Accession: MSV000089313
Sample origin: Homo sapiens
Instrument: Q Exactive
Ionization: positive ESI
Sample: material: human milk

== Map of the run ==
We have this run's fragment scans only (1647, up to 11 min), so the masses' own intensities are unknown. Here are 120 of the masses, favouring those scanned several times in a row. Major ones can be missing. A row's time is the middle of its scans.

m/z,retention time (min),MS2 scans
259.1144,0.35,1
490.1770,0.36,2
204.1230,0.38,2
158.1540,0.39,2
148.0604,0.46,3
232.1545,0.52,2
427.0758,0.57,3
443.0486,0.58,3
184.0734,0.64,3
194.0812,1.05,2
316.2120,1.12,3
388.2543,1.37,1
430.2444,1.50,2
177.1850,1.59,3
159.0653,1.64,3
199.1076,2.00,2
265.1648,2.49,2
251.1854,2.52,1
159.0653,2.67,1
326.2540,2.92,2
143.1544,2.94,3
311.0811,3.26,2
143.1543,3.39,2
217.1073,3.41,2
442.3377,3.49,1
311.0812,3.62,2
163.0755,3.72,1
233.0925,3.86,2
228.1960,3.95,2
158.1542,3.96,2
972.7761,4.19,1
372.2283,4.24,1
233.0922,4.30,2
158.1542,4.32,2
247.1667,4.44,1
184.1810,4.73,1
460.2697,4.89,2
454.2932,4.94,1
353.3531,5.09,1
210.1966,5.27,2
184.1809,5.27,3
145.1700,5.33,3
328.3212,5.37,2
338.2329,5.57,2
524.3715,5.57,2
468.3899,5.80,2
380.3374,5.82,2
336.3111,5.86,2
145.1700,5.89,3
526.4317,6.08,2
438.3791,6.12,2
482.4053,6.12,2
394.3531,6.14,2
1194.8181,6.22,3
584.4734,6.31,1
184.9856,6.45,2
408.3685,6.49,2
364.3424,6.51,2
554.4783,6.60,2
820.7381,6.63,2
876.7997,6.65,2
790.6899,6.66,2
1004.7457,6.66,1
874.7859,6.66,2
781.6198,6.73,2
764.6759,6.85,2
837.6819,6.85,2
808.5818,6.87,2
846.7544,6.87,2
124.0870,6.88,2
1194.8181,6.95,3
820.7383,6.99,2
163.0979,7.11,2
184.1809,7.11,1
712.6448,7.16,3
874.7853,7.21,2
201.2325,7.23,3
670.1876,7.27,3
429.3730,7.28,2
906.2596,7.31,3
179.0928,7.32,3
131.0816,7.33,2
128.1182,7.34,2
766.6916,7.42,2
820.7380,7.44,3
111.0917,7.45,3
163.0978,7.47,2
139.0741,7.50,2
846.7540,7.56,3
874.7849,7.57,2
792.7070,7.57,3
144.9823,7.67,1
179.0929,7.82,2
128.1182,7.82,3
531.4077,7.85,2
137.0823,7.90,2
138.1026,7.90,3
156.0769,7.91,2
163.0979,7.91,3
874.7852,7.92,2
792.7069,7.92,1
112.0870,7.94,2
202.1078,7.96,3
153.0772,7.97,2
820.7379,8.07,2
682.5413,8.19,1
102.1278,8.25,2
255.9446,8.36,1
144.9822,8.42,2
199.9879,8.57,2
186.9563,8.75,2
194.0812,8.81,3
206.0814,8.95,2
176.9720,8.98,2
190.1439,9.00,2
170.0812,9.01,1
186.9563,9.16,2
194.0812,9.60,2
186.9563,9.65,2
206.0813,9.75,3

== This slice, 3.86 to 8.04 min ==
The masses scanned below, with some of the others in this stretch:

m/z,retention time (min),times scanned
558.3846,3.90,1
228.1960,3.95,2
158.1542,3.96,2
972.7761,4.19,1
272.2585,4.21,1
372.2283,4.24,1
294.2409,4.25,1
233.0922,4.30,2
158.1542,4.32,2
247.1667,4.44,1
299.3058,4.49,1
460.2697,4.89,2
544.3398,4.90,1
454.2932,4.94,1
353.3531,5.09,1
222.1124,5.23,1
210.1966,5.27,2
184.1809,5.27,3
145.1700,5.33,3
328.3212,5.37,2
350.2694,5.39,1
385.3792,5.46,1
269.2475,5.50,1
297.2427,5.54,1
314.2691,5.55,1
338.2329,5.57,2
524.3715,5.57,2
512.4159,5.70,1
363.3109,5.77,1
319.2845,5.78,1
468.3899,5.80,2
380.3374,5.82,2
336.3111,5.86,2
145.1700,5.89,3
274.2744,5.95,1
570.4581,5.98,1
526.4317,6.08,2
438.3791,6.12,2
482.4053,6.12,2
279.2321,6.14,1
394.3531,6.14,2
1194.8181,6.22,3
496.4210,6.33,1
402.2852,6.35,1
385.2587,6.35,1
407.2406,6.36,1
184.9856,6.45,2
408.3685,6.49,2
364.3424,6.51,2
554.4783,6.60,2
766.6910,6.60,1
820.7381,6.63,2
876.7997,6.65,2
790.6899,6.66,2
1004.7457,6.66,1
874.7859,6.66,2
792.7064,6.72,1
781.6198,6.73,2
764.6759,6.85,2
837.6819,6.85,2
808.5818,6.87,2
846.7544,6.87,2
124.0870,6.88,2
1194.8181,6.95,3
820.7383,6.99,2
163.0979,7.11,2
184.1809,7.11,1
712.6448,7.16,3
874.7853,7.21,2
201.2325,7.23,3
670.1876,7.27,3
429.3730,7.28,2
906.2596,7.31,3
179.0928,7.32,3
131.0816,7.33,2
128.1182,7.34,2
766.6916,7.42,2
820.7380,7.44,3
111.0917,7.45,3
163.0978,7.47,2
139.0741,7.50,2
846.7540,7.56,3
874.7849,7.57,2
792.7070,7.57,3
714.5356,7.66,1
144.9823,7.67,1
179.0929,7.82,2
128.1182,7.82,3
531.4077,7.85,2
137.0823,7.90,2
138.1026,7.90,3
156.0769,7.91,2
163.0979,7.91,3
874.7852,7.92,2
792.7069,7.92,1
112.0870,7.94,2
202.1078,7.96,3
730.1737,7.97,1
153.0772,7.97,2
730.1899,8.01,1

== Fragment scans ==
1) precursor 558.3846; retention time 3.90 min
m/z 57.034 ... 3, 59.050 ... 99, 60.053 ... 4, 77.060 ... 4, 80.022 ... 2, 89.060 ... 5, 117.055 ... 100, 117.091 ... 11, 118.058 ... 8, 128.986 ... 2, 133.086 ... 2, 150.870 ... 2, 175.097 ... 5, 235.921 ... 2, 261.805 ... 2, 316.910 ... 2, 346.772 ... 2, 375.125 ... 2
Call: C26H56NO11+; most likely C26H52O11 as [M+NH4]+. No structure assigned. Estimated probability 0.84.
Ranked candidates for C26H52O11 [M+NH4]+:
  CC(O)COC(C)COC(C)COC(C)COC(C)COC(C)COC(C)COC(C)COCC(=O)O (in silico) (11%)
  CC(CO)OCC(C)OCC(C)OCC(C)OCC(C)OCC(C)OCC(C)OCC(C)OCC(=O)O (in silico) (3%)
  not listed (86%)
Annotated peaks:
  175.097: C8H15O4+
  117.091: C6H13O2+
  117.055: C5H9O3+
  89.060: C4H9O2+
  59.050: C3H7O+

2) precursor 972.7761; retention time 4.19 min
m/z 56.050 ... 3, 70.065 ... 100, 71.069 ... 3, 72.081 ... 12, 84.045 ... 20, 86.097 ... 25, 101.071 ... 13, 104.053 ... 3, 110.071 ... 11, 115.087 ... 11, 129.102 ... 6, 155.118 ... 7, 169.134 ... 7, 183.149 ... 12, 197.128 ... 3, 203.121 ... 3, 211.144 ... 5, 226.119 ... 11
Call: Fragments with one fitting formula: 169.134 C9H17N2O+, 155.118 C8H15N2O+, 129.102 C6H13N2O+, 115.087 C5H11N2O+, 110.071 C5H8N3+, 101.071 C4H9N2O+, 86.097 C5H12N+, 84.045 C4H6NO+, 72.081 C4H10N+, 70.065 C4H8N+. No confident formula. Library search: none.

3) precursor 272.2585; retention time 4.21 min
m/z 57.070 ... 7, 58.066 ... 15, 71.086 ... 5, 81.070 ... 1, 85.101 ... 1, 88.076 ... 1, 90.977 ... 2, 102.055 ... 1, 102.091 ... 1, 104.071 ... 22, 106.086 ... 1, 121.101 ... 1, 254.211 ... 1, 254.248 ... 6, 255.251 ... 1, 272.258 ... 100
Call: [M+H]+ of C16H33NO2; probably 2-(Dodecyldimethylammonio)acetate, CCCCCCCCCCCC[N+](C)(C)CC(=O)[O-] or a near isomer. Estimated probability 0.71.
Annotated peaks:
  272.258: C16H34NO2+ (precursor)
  254.248: C16H32NO+ loss of H2O
  106.086: C4H12NO2+ loss of C12H22
  104.071: C4H10NO2+ loss of C12H24
  88.076: C4H10NO+ loss of C12H24O
  85.101: C6H13+ loss of C10H21NO2
  71.086: C5H11+
  58.066: C3H8N+
  57.070: C4H9+

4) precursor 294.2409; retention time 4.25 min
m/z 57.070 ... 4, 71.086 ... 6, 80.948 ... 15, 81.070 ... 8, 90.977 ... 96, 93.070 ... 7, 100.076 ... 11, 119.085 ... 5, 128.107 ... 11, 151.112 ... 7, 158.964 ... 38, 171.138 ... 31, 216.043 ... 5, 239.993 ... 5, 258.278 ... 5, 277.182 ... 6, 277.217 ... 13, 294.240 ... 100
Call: Comes out with scan 3, and the two masses fit one molecule, C16H33NO2, as [M+H]+ there and [M+Na]+ here. The ion is then C16H33NNaO2+.

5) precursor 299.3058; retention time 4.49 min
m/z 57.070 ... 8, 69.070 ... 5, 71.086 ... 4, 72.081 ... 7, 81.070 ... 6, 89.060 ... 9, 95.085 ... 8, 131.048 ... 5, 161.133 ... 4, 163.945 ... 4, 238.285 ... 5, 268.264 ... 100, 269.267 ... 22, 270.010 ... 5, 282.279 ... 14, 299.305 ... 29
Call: Tentatively N-[3-(methylamino)propyl]tetradecanamide, CCCCCCCCCCCCCC(=O)NCCCNC or a related isomer (C18H38N2O, [M+H]+). Estimated probability 0.62.
Annotated peaks:
  299.305: C18H39N2O+ (precursor)
  282.279: C18H36NO+ loss of NH3
  268.264: C17H34NO+ loss of CH5N
  161.133: C12H17+
  95.085: C7H11+
  81.070: C6H9+
  72.081: C4H10N+
  71.086: C5H11+
  69.070: C5H9+
  57.070: C4H9+

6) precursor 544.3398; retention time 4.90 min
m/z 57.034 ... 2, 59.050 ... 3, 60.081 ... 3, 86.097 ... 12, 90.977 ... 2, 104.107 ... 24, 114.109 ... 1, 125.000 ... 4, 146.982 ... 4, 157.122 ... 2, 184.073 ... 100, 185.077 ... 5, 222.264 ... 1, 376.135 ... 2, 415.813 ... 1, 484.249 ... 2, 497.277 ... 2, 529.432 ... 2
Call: Tentatively the lipid LPC 20:4 (C28H50NO7P, [M+H]+). Estimated probability 0.60.
Annotated peaks:
  184.073: C5H15NO4P+
  104.107: C5H14NO+
  86.097: C5H12N+

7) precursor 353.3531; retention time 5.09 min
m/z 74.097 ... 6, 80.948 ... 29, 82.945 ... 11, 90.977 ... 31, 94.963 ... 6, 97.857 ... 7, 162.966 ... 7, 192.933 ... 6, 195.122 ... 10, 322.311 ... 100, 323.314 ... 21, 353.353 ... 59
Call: Tentatively the lipid FA 19:1 amide of 1,3-diaminopropane (C22H44N2O, [M+H]+). A better scan would help confirm this. Estimated probability 0.65.
Annotated peaks:
  353.353: C22H45N2O+ (precursor)
  322.311: C21H40NO+ loss of CH5N
  74.097: C4H12N+

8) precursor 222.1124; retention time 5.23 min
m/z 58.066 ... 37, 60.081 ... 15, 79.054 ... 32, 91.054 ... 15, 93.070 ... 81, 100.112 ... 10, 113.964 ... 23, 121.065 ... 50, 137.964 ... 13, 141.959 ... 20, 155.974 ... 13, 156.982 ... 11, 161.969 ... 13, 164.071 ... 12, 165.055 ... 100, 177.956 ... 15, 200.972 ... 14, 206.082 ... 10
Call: C12H16NO3+; most likely C12H15NO3 as [M+H]+. No structure assigned. Estimated probability 0.75.
Annotated peaks:
  206.082: C11H12NO3+ loss of CH4
  165.055: C9H9O3+ loss of C3H7N
  164.071: C9H10NO2+ loss of C3H6O
  121.065: C8H9O+ loss of C4H7NO2
  93.070: C7H9+ loss of C5H7NO3
  91.054: C7H7+ loss of C5H9NO3
  79.054: C6H7+ loss of C6H9NO3
  60.081: C3H10N+ loss of C9H6O3
  58.066: C3H8N+ loss of C9H8O3

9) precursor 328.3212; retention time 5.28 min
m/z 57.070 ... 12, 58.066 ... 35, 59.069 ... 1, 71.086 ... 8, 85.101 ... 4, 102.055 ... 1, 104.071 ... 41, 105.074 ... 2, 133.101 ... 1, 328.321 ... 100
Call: [M+H]+ of C20H41NO2; probably carboxymethyl-hexadecyl-dimethylazanium, CCCCCCCCCCCCCCCC[N+](C)(C)CC(=O)[O-] or a near isomer. Estimated probability 0.81. Class: Carboxylic acids and derivatives.
Annotated peaks:
  328.321: C20H42NO2+ (precursor)
  104.071: C4H10NO2+
  85.101: C6H13+
  71.086: C5H11+
  58.066: C3H8N+
  57.070: C4H9+

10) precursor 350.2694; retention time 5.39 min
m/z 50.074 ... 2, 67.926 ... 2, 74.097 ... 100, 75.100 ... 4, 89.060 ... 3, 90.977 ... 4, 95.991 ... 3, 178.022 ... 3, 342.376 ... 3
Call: Composition C21H36NO3+; not identified further. A better scan would help confirm this. Estimated probability 0.94.
Annotated peaks:
  74.097: C4H12N+

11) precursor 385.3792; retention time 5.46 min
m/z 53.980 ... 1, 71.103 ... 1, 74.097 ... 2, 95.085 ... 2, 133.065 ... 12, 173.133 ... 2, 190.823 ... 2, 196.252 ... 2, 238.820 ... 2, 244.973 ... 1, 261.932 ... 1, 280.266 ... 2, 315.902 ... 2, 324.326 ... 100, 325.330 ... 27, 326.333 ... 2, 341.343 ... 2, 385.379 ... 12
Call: Tentatively N,N-dimethyl-3-(octadecanoylamino)propan-1-amine oxide, CCCCCCCCCCCCCCCCCC(=O)NCCC[N+](C)(C)[O-] or a related isomer (C23H48N2O2, [M+H]+). Estimated probability 0.58.
Annotated peaks:
  385.379: C23H49N2O2+ (precursor)
  324.326: C21H42NO+ loss of C2H7NO

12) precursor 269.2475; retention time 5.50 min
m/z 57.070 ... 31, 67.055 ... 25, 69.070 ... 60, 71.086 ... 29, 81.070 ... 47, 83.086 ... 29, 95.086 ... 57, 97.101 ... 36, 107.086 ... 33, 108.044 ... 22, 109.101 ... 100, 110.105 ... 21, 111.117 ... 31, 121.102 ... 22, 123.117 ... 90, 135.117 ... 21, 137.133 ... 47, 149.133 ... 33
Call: C17H33O2+; most likely C17H32O2 as [M+H]+. No structure assigned. Estimated probability 0.83.
Ranked candidates for C17H32O2 [M+H]+:
  CC(O)CC1C(C)(O)CCC2C(C)(C)CCCC21C (16%)
  not listed (84%)
Annotated peaks:
  137.133: C10H17+ loss of C7H16O2
  135.117: C10H15+
  123.117: C9H15+ loss of C8H18O2
  121.102: C9H13+
  111.117: C8H15+ loss of C9H18O2
  109.101: C8H13+ loss of C9H20O2
  107.086: C8H11+
  97.101: C7H13+ loss of C10H20O2
  95.086: C7H11+ loss of C10H22O2
  83.086: C6H11+ loss of C11H22O2
  81.070: C6H9+ loss of C11H24O2
  71.086: C5H11+ loss of C12H22O2
  69.070: C5H9+
  67.055: C5H7+
  57.070: C4H9+

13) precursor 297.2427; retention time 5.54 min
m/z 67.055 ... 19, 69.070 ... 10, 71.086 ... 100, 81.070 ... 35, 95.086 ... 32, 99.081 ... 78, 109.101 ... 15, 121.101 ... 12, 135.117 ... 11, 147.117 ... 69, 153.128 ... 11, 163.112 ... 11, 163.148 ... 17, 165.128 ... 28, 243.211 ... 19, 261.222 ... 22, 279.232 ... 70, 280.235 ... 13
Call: Composition C18H33O3+; not identified further. Estimated probability 1.00.
Annotated peaks:
  279.232: C18H31O2+ loss of H2O
  261.222: C18H29O+ loss of 2 H2O
  243.211: C18H27+ loss of 3 H2O
  165.128: C11H17O+ loss of C7H16O2
  163.148: C12H19+ loss of C6H14O3
  163.112: C11H15O+
  153.128: C10H17O+ loss of C8H16O2
  147.117: C11H15+
  135.117: C10H15+ loss of C8H18O3
  121.101: C9H13+ loss of C9H20O3
  109.101: C8H13+ loss of C10H20O3
  99.081: C6H11O+ loss of C12H22O2
  95.086: C7H11+
  81.070: C6H9+
  71.086: C5H11+
  69.070: C5H9+
  67.055: C5H7+

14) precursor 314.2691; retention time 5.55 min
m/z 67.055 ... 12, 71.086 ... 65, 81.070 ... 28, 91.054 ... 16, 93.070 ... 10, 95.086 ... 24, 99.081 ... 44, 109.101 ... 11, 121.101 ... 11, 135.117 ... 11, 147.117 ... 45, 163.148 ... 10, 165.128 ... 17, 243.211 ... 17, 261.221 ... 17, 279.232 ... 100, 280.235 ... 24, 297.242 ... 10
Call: Composition C18H36NO3+; not identified further. Estimated probability 1.00. Class: Fatty Acyls.
Annotated peaks:
  297.242: C18H33O3+ loss of NH3
  279.232: C18H31O2+ loss of H2O + NH3
  261.221: C18H29O+ loss of 2 H2O + NH3
  243.211: C18H27+
  165.128: C11H17O+
  163.148: C12H19+
  147.117: C11H15+
  135.117: C10H15+
  121.101: C9H13+
  109.101: C8H13+
  99.081: C6H11O+
  95.086: C7H11+
  93.070: C7H9+
  91.054: C7H7+
  81.070: C6H9+
  71.086: C5H11+
  67.055: C5H7+

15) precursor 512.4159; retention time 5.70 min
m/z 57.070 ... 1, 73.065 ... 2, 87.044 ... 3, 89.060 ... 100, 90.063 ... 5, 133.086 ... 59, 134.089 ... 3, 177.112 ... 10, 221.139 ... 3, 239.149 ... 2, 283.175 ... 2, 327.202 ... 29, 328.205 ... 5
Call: C26H58NO8+; most likely C26H54O8 as [M+NH4]+. No structure assigned. Estimated probability 0.96.
Annotated peaks:
  327.202: C14H31O8+ loss of C12H27N
  177.112: C8H17O4+
  133.086: C6H13O3+
  89.060: C4H9O2+

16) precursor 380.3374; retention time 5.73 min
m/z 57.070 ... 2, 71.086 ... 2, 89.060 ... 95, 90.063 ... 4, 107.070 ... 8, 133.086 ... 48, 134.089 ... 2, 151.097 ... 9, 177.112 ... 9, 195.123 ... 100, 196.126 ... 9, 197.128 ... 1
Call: Tentatively 3,6,9,12-Tetraoxatetracosan-1-ol, CCCCCCCCCCCCOCCOCCOCCOCCO or a related isomer (C20H42O5, [M+NH4]+). Estimated probability 0.69. Class: Organooxygen compounds.
Annotated peaks:
  195.123: C8H19O5+ loss of C12H27N
  151.097: C6H15O4+
  107.070: C4H11O3+

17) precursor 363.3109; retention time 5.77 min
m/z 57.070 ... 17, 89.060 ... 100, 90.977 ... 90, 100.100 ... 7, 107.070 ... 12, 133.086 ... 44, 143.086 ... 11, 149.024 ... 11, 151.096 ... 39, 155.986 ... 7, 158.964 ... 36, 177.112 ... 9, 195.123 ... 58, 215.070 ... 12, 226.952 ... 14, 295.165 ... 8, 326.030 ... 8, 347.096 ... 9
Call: Appears at about the same time as scan 16, and the two masses fit one molecule, C20H42O5, as [M+NH4]+ there and [M+H]+ here. That would make the ion C20H43O5+.
Annotated peaks:
  195.123: C8H19O5+ loss of C12H24
  151.096: C6H15O4+
  107.070: C4H11O3+
  57.070: C4H9+

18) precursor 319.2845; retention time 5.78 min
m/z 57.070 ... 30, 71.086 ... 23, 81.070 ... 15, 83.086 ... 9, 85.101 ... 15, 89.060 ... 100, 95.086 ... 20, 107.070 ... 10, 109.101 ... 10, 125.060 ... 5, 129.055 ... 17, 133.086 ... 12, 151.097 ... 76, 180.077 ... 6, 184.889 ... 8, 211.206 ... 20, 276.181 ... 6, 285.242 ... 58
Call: C18H39O4+; most likely C18H38O4 as [M+H]+. No structure assigned. Estimated probability 0.97.
Ranked candidates for C18H38O4 [M+H]+:
  Triethylene Glycol Monododecyl Ether, CCCCCCCCCCCCOCCOCCOCCO (23%)
  not listed (77%)
Annotated peaks:
  285.242: C17H33O3+
  151.097: C6H15O4+ loss of C12H24
  109.101: C8H13+
  107.070: C4H11O3+
  95.086: C7H11+
  85.101: C6H13+
  83.086: C6H11+
  81.070: C6H9+
  71.086: C5H11+
  57.070: C4H9+

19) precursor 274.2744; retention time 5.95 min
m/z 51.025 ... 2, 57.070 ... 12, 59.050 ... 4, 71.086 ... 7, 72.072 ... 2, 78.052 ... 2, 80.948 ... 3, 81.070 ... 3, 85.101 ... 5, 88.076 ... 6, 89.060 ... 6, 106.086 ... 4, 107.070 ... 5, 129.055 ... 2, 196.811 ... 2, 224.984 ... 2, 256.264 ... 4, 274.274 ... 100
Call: Composition C16H36NO2+; not identified further. Estimated probability 1.00.
Annotated peaks:
  274.274: C16H36NO2+ (precursor)
  256.264: C16H34NO+ loss of H2O
  106.086: C4H12NO2+ loss of C12H24
  88.076: C4H10NO+ loss of C12H26O
  85.101: C6H13+ loss of C10H23NO2
  81.070: C6H9+
  71.086: C5H11+
  59.050: C3H7O+
  57.070: C4H9+

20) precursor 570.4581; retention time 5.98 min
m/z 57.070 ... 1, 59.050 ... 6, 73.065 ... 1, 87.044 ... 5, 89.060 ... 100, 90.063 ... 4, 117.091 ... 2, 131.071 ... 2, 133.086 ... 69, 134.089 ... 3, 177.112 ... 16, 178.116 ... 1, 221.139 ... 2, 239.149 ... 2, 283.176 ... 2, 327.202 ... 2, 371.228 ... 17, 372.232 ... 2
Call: C29H64NO9+; most likely C29H60O9 as [M+NH4]+. No structure assigned. Estimated probability 0.96.
Ranked candidates for C29H60O9 [M+NH4]+:
  CCCCCCCCCCCC(C)OCCOCCOCCOCCOCCOCCOCCOCCO (26%)
  CCCCCCCCCCCCCOCCOCCOCCOCCOCCOCCOCCOCCO (14%)
  CCCCCCCCCCC(CC)OCCOCCOCCOCCOCCOCCOCCOCCO (in silico) (4%)
  CCCCCCC(CCCCCC)OCCOCCOCCOCCOCCOCCOCCOCCO (in silico) (3%)
  not listed (53%)
Annotated peaks:
  371.228: C16H35O9+ loss of C13H29N
  177.112: C8H17O4+
  133.086: C6H13O3+
  89.060: C4H9O2+
  87.044: C4H7O2+
  59.050: C3H7O+

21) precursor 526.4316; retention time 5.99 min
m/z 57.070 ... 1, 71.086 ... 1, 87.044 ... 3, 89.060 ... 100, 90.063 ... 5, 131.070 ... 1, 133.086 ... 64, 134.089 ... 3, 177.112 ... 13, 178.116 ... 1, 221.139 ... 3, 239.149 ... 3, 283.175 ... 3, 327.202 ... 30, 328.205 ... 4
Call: C27H60NO8+; most likely C27H56O8 as [M+NH4]+. No structure assigned. Estimated probability 0.99.
Ranked candidates for C27H56O8 [M+NH4]+:
  CCCCCCCCCCCCCOCCOCCOCCOCCOCCOCCOCCO (19%)
  CCCCCCCCCCCC(C)OCCOCCOCCOCCOCCOCCOCCO (in silico) (10%)
  not listed (71%)
Annotated peaks:
  327.202: C14H31O8+ loss of C13H29N

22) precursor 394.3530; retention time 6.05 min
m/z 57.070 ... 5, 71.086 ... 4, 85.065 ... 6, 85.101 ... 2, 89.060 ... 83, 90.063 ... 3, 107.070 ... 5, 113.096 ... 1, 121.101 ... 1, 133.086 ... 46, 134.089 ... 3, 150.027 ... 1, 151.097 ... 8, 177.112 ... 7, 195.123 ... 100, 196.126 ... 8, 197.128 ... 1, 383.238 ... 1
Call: C21H48NO5+; most likely C21H44O5 as [M+NH4]+. No structure assigned. Estimated probability 0.98.
Ranked candidates for C21H44O5 [M+NH4]+:
  2-[2-[2-(2-tridecoxyethoxy)ethoxy]ethoxy]ethanol, CCCCCCCCCCCCCOCCOCCOCCOCCO (13%)
  2-[2-[2-(2-tridecan-7-yloxyethoxy)ethoxy]ethoxy]ethanol, CCCCCCC(CCCCCC)OCCOCCOCCOCCO (6%)
  CCCCCCCCCCCC(C)OCCOCCOCCOCCO (in silico) (4%)
  not listed (77%)
Annotated peaks:
  195.123: C8H19O5+ loss of C13H29N
  151.097: C6H15O4+
  107.070: C4H11O3+
  85.065: C5H9O+
  71.086: C5H11+
  57.070: C4H9+

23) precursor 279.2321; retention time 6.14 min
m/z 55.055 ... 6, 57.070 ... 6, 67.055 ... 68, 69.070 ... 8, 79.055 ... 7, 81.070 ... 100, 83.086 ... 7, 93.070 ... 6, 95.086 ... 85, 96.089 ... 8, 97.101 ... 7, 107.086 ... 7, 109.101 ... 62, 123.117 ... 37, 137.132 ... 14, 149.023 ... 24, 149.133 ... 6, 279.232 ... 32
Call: Composition C18H31O2+; not identified further. Estimated probability 1.00.
Annotated peaks:
  279.232: C18H31O2+ (precursor)
  149.133: C11H17+ loss of C7H14O2
  137.132: C10H17+ loss of C8H14O2
  123.117: C9H15+ loss of C9H16O2
  109.101: C8H13+ loss of C10H18O2
  107.086: C8H11+ loss of C10H20O2
  97.101: C7H13+ loss of C11H18O2
  95.086: C7H11+ loss of C11H20O2
  93.070: C7H9+ loss of C11H22O2
  83.086: C6H11+ loss of C12H20O2
  81.070: C6H9+ loss of C12H22O2
  79.055: C6H7+
  69.070: C5H9+
  67.055: C5H7+
  57.070: C4H9+
  55.055: C4H7+

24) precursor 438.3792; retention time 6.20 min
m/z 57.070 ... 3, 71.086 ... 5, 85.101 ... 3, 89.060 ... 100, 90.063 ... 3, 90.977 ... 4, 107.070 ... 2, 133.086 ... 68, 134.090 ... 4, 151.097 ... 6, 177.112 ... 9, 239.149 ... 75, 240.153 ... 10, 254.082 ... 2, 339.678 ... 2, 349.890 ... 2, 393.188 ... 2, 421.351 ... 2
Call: C23H52NO6+; most likely C23H48O6 as [M+NH4]+. No structure assigned. Estimated probability 0.90.
Ranked candidates for C23H48O6 [M+NH4]+:
  2-[2-[2-[2-(2-tridecoxyethoxy)ethoxy]ethoxy]ethoxy]ethanol, CCCCCCCCCCCCCOCCOCCOCCOCCOCCO (13%)
  CCCCCCCCCCCC(C)OCCOCCOCCOCCOCCO (in silico) (8%)
  CCCCCCCC(CCCCC)OCCOCCOCCOCCOCCO (3%)
  not listed (76%)
Annotated peaks:
  239.149: C10H23O6+ loss of C13H29N
  151.097: C6H15O4+
  71.086: C5H11+

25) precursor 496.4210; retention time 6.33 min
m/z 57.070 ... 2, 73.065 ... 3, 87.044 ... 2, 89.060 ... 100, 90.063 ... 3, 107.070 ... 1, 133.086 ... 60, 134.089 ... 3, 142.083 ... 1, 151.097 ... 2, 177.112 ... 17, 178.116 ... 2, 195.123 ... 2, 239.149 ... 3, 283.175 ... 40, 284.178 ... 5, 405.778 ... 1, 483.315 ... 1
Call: C26H58NO7+; most likely C26H54O7 as [M+NH4]+. No structure assigned. Estimated probability 0.91.
Annotated peaks:
  283.175: C12H27O7+

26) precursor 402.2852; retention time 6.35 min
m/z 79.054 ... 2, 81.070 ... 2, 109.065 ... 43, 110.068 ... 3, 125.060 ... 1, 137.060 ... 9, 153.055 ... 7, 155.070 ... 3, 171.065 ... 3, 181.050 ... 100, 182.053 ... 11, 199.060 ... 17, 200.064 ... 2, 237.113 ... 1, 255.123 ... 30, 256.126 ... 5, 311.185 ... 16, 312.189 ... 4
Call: C21H40NO6+; most likely C21H36O6 as [M+NH4]+. No structure assigned. Estimated probability 0.98.
Ranked candidates for C21H36O6 [M+NH4]+:
  tributyl cyclohexane-1,2,4-tricarboxylate, CCCCOC(=O)C1CCC(C(=O)OCCCC)C(C(=O)OCCCC)C1 (22%)
  tributyl cyclohexane-1,2,3-tricarboxylate, CCCCOC(=O)C1CCCC(C(=O)OCCCC)C1C(=O)OCCCC (13%)
  tributyl cyclohexane-1,3,5-tricarboxylate, CCCCOC(=O)C1CC(C(=O)OCCCC)CC(C(=O)OCCCC)C1 (11%)
  tris(2-methylpropyl) cyclohexane-1,2,3-tricarboxylate, CC(C)COC(=O)C1CCCC(C(=O)OCC(C)C)C1C(=O)OCC(C)C (9%)
  tris(2-methylpropyl) cyclohexane-1,3,5-tricarboxylate, CC(C)COC(=O)C1CC(C(=O)OCC(C)C)CC(C(=O)OCC(C)C)C1 (7%)
  not listed (38%)
Annotated peaks:
  199.060: C9H11O5+
  181.050: C9H9O4+
  153.055: C8H9O3+
  137.060: C8H9O2+
  109.065: C7H9O+

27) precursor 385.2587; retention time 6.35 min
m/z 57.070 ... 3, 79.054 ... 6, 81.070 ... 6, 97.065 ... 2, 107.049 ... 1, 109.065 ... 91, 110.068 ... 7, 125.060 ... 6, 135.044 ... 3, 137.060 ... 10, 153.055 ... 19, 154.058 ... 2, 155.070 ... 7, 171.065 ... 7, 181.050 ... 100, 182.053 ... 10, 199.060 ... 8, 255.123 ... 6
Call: Appears at about the same time as scan 26, and the two masses fit one molecule, C21H36O6, as [M+NH4]+ there and [M+H]+ here. That would make the ion C21H37O6+.
Ranked candidates for C21H36O6 [M+H]+:
  tributyl cyclohexane-1,2,3-tricarboxylate, CCCCOC(=O)C1CCCC(C(=O)OCCCC)C1C(=O)OCCCC (22%)
  tributyl cyclohexane-1,2,4-tricarboxylate, CCCCOC(=O)C1CCC(C(=O)OCCCC)C(C(=O)OCCCC)C1 (15%)
  tris(2-methylpropyl) cyclohexane-1,2,3-tricarboxylate, CC(C)COC(=O)C1CCCC(C(=O)OCC(C)C)C1C(=O)OCC(C)C (9%)
  tributyl cyclohexane-1,3,5-tricarboxylate, CCCCOC(=O)C1CC(C(=O)OCCCC)CC(C(=O)OCCCC)C1 (6%)
  tris(2-methylpropyl) cyclohexane-1,2,4-tricarboxylate, CC(C)COC(=O)C1CCC(C(=O)OCC(C)C)C(C(=O)OCC(C)C)C1 (6%)
  not listed (42%)
Annotated peaks:
  255.123: C13H19O5+ loss of C8H18O
  199.060: C9H11O5+ loss of C12H26O
  181.050: C9H9O4+
  171.065: C8H11O4+
  155.070: C8H11O3+
  153.055: C8H9O3+
  137.060: C8H9O2+
  125.060: C7H9O2+
  109.065: C7H9O+
  81.070: C6H9+
  79.054: C6H7+

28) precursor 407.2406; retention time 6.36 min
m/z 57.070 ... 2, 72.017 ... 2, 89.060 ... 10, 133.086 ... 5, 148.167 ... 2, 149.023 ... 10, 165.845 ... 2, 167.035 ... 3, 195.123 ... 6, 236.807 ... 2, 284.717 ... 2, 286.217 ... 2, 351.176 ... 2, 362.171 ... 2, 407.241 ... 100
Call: Comes out with scan 26, and the two masses fit one molecule, C21H36O6, as [M+NH4]+ there and [M+Na]+ here. That would make the ion C21H36NaO6+.
Annotated peaks:
  407.241: C21H36NaO6+ (precursor)
  195.123: C8H19O5+
  167.035: C8H7O4+
  149.023: C8H5O3+
  57.070: C4H9+

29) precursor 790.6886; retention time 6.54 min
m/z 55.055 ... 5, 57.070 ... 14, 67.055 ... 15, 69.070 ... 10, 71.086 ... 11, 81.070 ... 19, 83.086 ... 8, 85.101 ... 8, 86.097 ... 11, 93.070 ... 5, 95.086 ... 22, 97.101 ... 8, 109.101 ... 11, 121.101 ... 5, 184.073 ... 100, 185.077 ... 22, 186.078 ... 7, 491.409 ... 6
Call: Fragments with one fitting formula: 121.101 C9H13+, 109.101 C8H13+, 97.101 C7H13+, 95.086 C7H11+, 86.097 C5H12N+, 85.101 C6H13+, 83.086 C6H11+, 81.070 C6H9+, 71.086 C5H11+, 69.070 C5H9+, 67.055 C5H7+, 55.055 C4H7+. No confident formula. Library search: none.

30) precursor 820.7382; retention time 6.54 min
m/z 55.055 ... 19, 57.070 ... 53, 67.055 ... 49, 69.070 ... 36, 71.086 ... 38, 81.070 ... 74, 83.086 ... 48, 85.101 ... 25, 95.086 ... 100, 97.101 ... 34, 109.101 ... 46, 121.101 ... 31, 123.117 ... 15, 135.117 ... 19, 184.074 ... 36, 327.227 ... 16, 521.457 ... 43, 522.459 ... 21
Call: [M+NH4]+ of TG 48:2, C51H94O6 (rule-based lipid annotation).
Annotated peaks:
  521.457: C33H61O4+
  135.117: C10H15+
  123.117: C9H15+
  121.101: C9H13+
  109.101: C8H13+
  97.101: C7H13+
  95.086: C7H11+
  85.101: C6H13+
  83.086: C6H11+
  81.070: C6H9+
  71.086: C5H11+
  69.070: C5H9+
  67.055: C5H7+
  57.070: C4H9+
  55.055: C4H7+

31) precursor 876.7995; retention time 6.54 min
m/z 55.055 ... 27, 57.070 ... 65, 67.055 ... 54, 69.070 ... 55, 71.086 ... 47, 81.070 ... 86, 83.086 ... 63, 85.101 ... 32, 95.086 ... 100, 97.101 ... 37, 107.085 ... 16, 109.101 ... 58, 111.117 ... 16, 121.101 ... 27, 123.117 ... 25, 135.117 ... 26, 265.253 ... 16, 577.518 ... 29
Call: Best ion formula, uncertain: C55H106NO6+.
Annotated peaks:
  265.253: C18H33O+
  135.117: C10H15+
  123.117: C9H15+
  121.101: C9H13+
  111.117: C8H15+
  109.101: C8H13+
  107.085: C8H11+
  97.101: C7H13+
  95.086: C7H11+
  85.101: C6H13+
  83.086: C6H11+
  81.070: C6H9+
  71.086: C5H11+
  69.070: C5H9+
  67.055: C5H7+
  57.070: C4H9+
  55.055: C4H7+

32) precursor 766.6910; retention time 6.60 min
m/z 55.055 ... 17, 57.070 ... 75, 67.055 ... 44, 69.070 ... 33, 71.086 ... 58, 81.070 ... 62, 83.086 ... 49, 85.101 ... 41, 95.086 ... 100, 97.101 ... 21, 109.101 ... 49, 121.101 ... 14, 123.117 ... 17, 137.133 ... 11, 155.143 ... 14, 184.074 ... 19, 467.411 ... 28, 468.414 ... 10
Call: Best ion formula, uncertain: C47H92NO6+.
Annotated peaks:
  467.411: C29H55O4+
  155.143: C10H19O+
  137.133: C10H17+
  123.117: C9H15+
  121.101: C9H13+
  109.101: C8H13+
  97.101: C7H13+
  95.086: C7H11+
  85.101: C6H13+
  83.086: C6H11+
  81.070: C6H9+
  71.086: C5H11+
  69.070: C5H9+
  67.055: C5H7+
  57.070: C4H9+
  55.055: C4H7+

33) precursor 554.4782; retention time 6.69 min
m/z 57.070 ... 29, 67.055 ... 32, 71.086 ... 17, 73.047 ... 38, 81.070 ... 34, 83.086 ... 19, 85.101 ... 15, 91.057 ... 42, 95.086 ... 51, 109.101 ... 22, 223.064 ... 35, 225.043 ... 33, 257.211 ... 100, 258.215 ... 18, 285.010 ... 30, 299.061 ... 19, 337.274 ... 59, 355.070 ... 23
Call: Lipid: DG 12:0_18:2 (C33H60O5, [M+NH4]+). Double-bond positions are not determined.
Annotated peaks:
  337.274: C21H37O3+
  257.211: C15H29O3+
  109.101: C8H13+
  95.086: C7H11+
  85.101: C6H13+
  83.086: C6H11+
  81.070: C6H9+
  71.086: C5H11+
  67.055: C5H7+
  57.070: C4H9+

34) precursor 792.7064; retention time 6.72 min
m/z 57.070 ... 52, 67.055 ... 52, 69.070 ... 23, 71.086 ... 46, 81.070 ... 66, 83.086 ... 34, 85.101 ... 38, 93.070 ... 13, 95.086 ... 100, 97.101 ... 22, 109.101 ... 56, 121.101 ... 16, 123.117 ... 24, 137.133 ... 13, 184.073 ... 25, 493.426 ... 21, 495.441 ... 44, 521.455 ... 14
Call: [M+NH4]+ of TG 46:2, C49H90O6 (rule-based lipid annotation). Sum composition; the individual chains are not resolved.
Annotated peaks:
  495.441: C31H59O4+
  493.426: C31H57O4+
  137.133: C10H17+
  123.117: C9H15+
  121.101: C9H13+
  109.101: C8H13+
  97.101: C7H13+
  95.086: C7H11+
  93.070: C7H9+
  85.101: C6H13+
  83.086: C6H11+
  81.070: C6H9+
  71.086: C5H11+
  69.070: C5H9+
  67.055: C5H7+
  57.070: C4H9+

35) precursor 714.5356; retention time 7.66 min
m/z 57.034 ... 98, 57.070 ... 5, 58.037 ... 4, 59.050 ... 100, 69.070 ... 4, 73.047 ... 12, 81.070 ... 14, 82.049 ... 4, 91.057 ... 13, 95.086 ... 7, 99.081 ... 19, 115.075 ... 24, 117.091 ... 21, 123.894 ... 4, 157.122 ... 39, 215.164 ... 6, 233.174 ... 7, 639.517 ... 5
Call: Best ion formula, uncertain: C36H76NO12+. Estimated probability 0.57.
Ranked candidates for C36H72O12 [M+NH4]+:
  C=CCOCC(C)OCC(C)OCC(C)OCC(C)OCC(C)OCC(C)OCC(C)OCC(C)OCC(C)OCC(C)OCC(C)O (in silico) (14%)
  not listed (86%)
Annotated peaks:
  233.174: C12H25O4+
  215.164: C12H23O3+
  157.122: C9H17O2+
  117.091: C6H13O2+
  115.075: C6H11O2+
  99.081: C6H11O+
  95.086: C7H11+
  81.070: C6H9+
  69.070: C5H9+
  59.050: C3H7O+
  57.070: C4H9+
  57.034: C3H5O+

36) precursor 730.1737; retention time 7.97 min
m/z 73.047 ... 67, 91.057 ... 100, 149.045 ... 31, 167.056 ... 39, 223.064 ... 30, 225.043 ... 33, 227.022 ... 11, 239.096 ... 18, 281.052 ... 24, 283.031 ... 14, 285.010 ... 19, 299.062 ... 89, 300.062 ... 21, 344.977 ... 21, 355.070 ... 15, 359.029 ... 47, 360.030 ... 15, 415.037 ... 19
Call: Fragments with one fitting formula: 149.045 C5H9O5+. No confident formula. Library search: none.

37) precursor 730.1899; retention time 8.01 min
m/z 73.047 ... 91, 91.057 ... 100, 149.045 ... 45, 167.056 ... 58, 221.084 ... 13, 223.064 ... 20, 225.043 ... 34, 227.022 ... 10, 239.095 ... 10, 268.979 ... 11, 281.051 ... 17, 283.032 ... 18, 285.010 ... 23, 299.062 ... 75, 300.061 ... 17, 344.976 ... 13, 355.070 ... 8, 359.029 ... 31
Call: Fragments with one fitting formula: 149.045 C5H9O5+. No confident formula. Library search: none.

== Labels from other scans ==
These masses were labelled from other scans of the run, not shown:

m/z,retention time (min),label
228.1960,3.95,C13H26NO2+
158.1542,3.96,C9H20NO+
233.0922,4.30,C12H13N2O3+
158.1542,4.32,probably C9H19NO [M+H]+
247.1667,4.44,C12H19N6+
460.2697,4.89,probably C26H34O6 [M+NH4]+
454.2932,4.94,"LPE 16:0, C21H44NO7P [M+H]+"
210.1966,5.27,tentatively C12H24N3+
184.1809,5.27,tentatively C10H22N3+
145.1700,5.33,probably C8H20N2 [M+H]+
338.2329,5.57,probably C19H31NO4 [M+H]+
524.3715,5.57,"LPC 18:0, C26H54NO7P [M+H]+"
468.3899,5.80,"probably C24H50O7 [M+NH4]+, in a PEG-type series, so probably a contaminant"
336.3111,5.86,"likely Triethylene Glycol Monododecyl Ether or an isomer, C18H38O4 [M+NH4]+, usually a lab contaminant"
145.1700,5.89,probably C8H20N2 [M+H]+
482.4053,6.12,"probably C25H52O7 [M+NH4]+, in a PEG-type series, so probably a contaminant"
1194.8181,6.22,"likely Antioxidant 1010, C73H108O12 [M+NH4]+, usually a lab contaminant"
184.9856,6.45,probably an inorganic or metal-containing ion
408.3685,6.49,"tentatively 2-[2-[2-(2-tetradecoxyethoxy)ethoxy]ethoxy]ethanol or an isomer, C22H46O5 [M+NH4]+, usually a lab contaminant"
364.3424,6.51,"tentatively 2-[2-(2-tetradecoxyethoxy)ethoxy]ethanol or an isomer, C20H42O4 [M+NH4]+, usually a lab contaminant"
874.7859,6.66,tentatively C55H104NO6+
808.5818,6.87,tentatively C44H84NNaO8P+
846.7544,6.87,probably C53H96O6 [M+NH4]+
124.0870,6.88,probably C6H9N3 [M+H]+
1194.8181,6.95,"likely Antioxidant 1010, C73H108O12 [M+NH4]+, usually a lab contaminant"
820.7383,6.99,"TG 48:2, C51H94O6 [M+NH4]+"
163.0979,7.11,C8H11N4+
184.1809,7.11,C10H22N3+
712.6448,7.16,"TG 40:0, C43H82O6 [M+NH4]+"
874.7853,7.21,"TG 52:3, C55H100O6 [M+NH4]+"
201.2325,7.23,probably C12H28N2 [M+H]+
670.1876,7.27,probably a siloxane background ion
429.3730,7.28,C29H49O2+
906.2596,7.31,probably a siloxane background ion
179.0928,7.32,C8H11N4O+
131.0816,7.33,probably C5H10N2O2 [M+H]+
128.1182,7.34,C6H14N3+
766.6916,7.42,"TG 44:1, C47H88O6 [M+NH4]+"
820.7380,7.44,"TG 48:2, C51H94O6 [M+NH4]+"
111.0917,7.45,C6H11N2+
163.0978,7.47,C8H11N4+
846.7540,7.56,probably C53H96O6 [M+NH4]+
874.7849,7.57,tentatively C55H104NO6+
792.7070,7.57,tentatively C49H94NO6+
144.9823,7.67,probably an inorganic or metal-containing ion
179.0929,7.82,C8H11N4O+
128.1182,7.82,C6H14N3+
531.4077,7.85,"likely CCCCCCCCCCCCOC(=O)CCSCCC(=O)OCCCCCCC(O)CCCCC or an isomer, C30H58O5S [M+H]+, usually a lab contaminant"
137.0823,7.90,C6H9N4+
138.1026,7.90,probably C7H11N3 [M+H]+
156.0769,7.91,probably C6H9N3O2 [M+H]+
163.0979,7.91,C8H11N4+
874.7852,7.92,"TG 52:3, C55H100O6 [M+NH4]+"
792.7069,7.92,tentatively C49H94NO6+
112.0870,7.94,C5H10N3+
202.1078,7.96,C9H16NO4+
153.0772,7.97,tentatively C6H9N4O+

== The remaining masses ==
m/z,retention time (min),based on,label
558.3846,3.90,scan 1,probably C26H52O11 [M+NH4]+
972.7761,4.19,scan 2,unlabelled
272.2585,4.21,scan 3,"likely 2-(Dodecyldimethylammonio)acetate or an isomer, C16H33NO2 [M+H]+, usually a lab contaminant"
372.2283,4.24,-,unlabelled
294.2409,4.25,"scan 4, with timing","probably [M+Na]+ of the molecule that gives 272.2585 (likely 2-(Dodecyldimethylammonio)acetate or an isomer), usually a lab contaminant"
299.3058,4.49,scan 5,"tentatively N-[3-(methylamino)propyl]tetradecanamide or an isomer, C18H38N2O [M+H]+, usually a lab contaminant"
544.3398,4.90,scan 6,"tentatively LPC 20:4, C28H50NO7P [M+H]+"
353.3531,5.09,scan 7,"tentatively FA 19:1 amide of 1,3-diaminopropane, C22H44N2O [M+H]+, usually a lab contaminant"
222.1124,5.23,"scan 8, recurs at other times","probably C12H15NO3 [M+H]+ (perhaps background, or a peak's tail)"
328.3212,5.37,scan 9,"likely carboxymethyl-hexadecyl-dimethylazanium or an isomer, C20H41NO2 [M+H]+, usually a lab contaminant"
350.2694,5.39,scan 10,probably C21H36NO3+
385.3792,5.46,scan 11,"tentatively N,N-dimethyl-3-(octadecanoylamino)propan-1-amine oxide or an isomer, C23H48N2O2 [M+H]+, usually a lab contaminant"
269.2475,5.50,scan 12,probably C17H32O2 [M+H]+
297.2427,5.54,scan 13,C18H33O3+
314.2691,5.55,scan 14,C18H36NO3+
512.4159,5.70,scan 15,"probably C26H54O8 [M+NH4]+, in a PEG-type series, so probably a contaminant"
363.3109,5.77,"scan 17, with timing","probably [M+H]+ of the molecule that gives 380.3374 (tentatively 3,6,9,12-Tetraoxatetracosan-1-ol or an isomer), usually a lab contaminant"
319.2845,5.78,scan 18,probably C18H38O4 [M+H]+
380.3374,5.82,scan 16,"tentatively 3,6,9,12-Tetraoxatetracosan-1-ol or an isomer, C20H42O5 [M+NH4]+, usually a lab contaminant"
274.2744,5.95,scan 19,C16H36NO2+
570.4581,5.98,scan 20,"probably C29H60O9 [M+NH4]+, in a PEG-type series, so probably a contaminant"
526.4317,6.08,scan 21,"probably C27H56O8 [M+NH4]+, in a PEG-type series, so probably a contaminant"
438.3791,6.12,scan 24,"probably C23H48O6 [M+NH4]+, in a PEG-type series, so probably a contaminant"
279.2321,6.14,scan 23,C18H31O2+
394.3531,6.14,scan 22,"probably C21H44O5 [M+NH4]+, in a PEG-type series, so probably a contaminant"
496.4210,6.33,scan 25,"probably C26H54O7 [M+NH4]+, in a PEG-type series, so probably a contaminant"
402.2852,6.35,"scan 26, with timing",probably [M+NH4]+ of the molecule that gives 385.2587 (C21H36O6)
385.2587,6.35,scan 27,probably C21H36O6 [M+H]+
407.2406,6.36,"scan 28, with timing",probably [M+Na]+ of the molecule that gives 385.2587 (C21H36O6)
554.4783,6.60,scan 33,"DG 12:0_18:2, C33H60O5 [M+NH4]+"
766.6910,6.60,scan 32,tentatively C47H92NO6+
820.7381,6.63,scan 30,"TG 48:2, C51H94O6 [M+NH4]+"
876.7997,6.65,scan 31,tentatively C55H106NO6+
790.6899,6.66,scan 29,unlabelled
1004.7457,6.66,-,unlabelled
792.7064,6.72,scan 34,"TG 46:2, C49H90O6 [M+NH4]+"
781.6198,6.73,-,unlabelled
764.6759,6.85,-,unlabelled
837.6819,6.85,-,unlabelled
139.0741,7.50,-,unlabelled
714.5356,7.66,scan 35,tentatively C36H76NO12+
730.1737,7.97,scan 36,unlabelled
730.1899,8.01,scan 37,unlabelled

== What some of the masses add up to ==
- At 4.21 min, 2 masses probably come from one molecule, likely 2-(Dodecyldimethylammonio)acetate or an isomer (C16H33NO2), usually a lab contaminant: 272.2585 [M+H]+ and 294.2409 [M+Na]+.
- At 5.82 min, 2 masses probably come from one molecule, tentatively 3,6,9,12-Tetraoxatetracosan-1-ol or an isomer (C20H42O5), usually a lab contaminant: 380.3374 [M+NH4]+ and 363.3109 [M+H]+.
- At 6.35 min, 3 masses probably come from one molecule, C21H36O6: 385.2587 [M+H]+, 407.2406 [M+Na]+ and 402.2852 [M+NH4]+.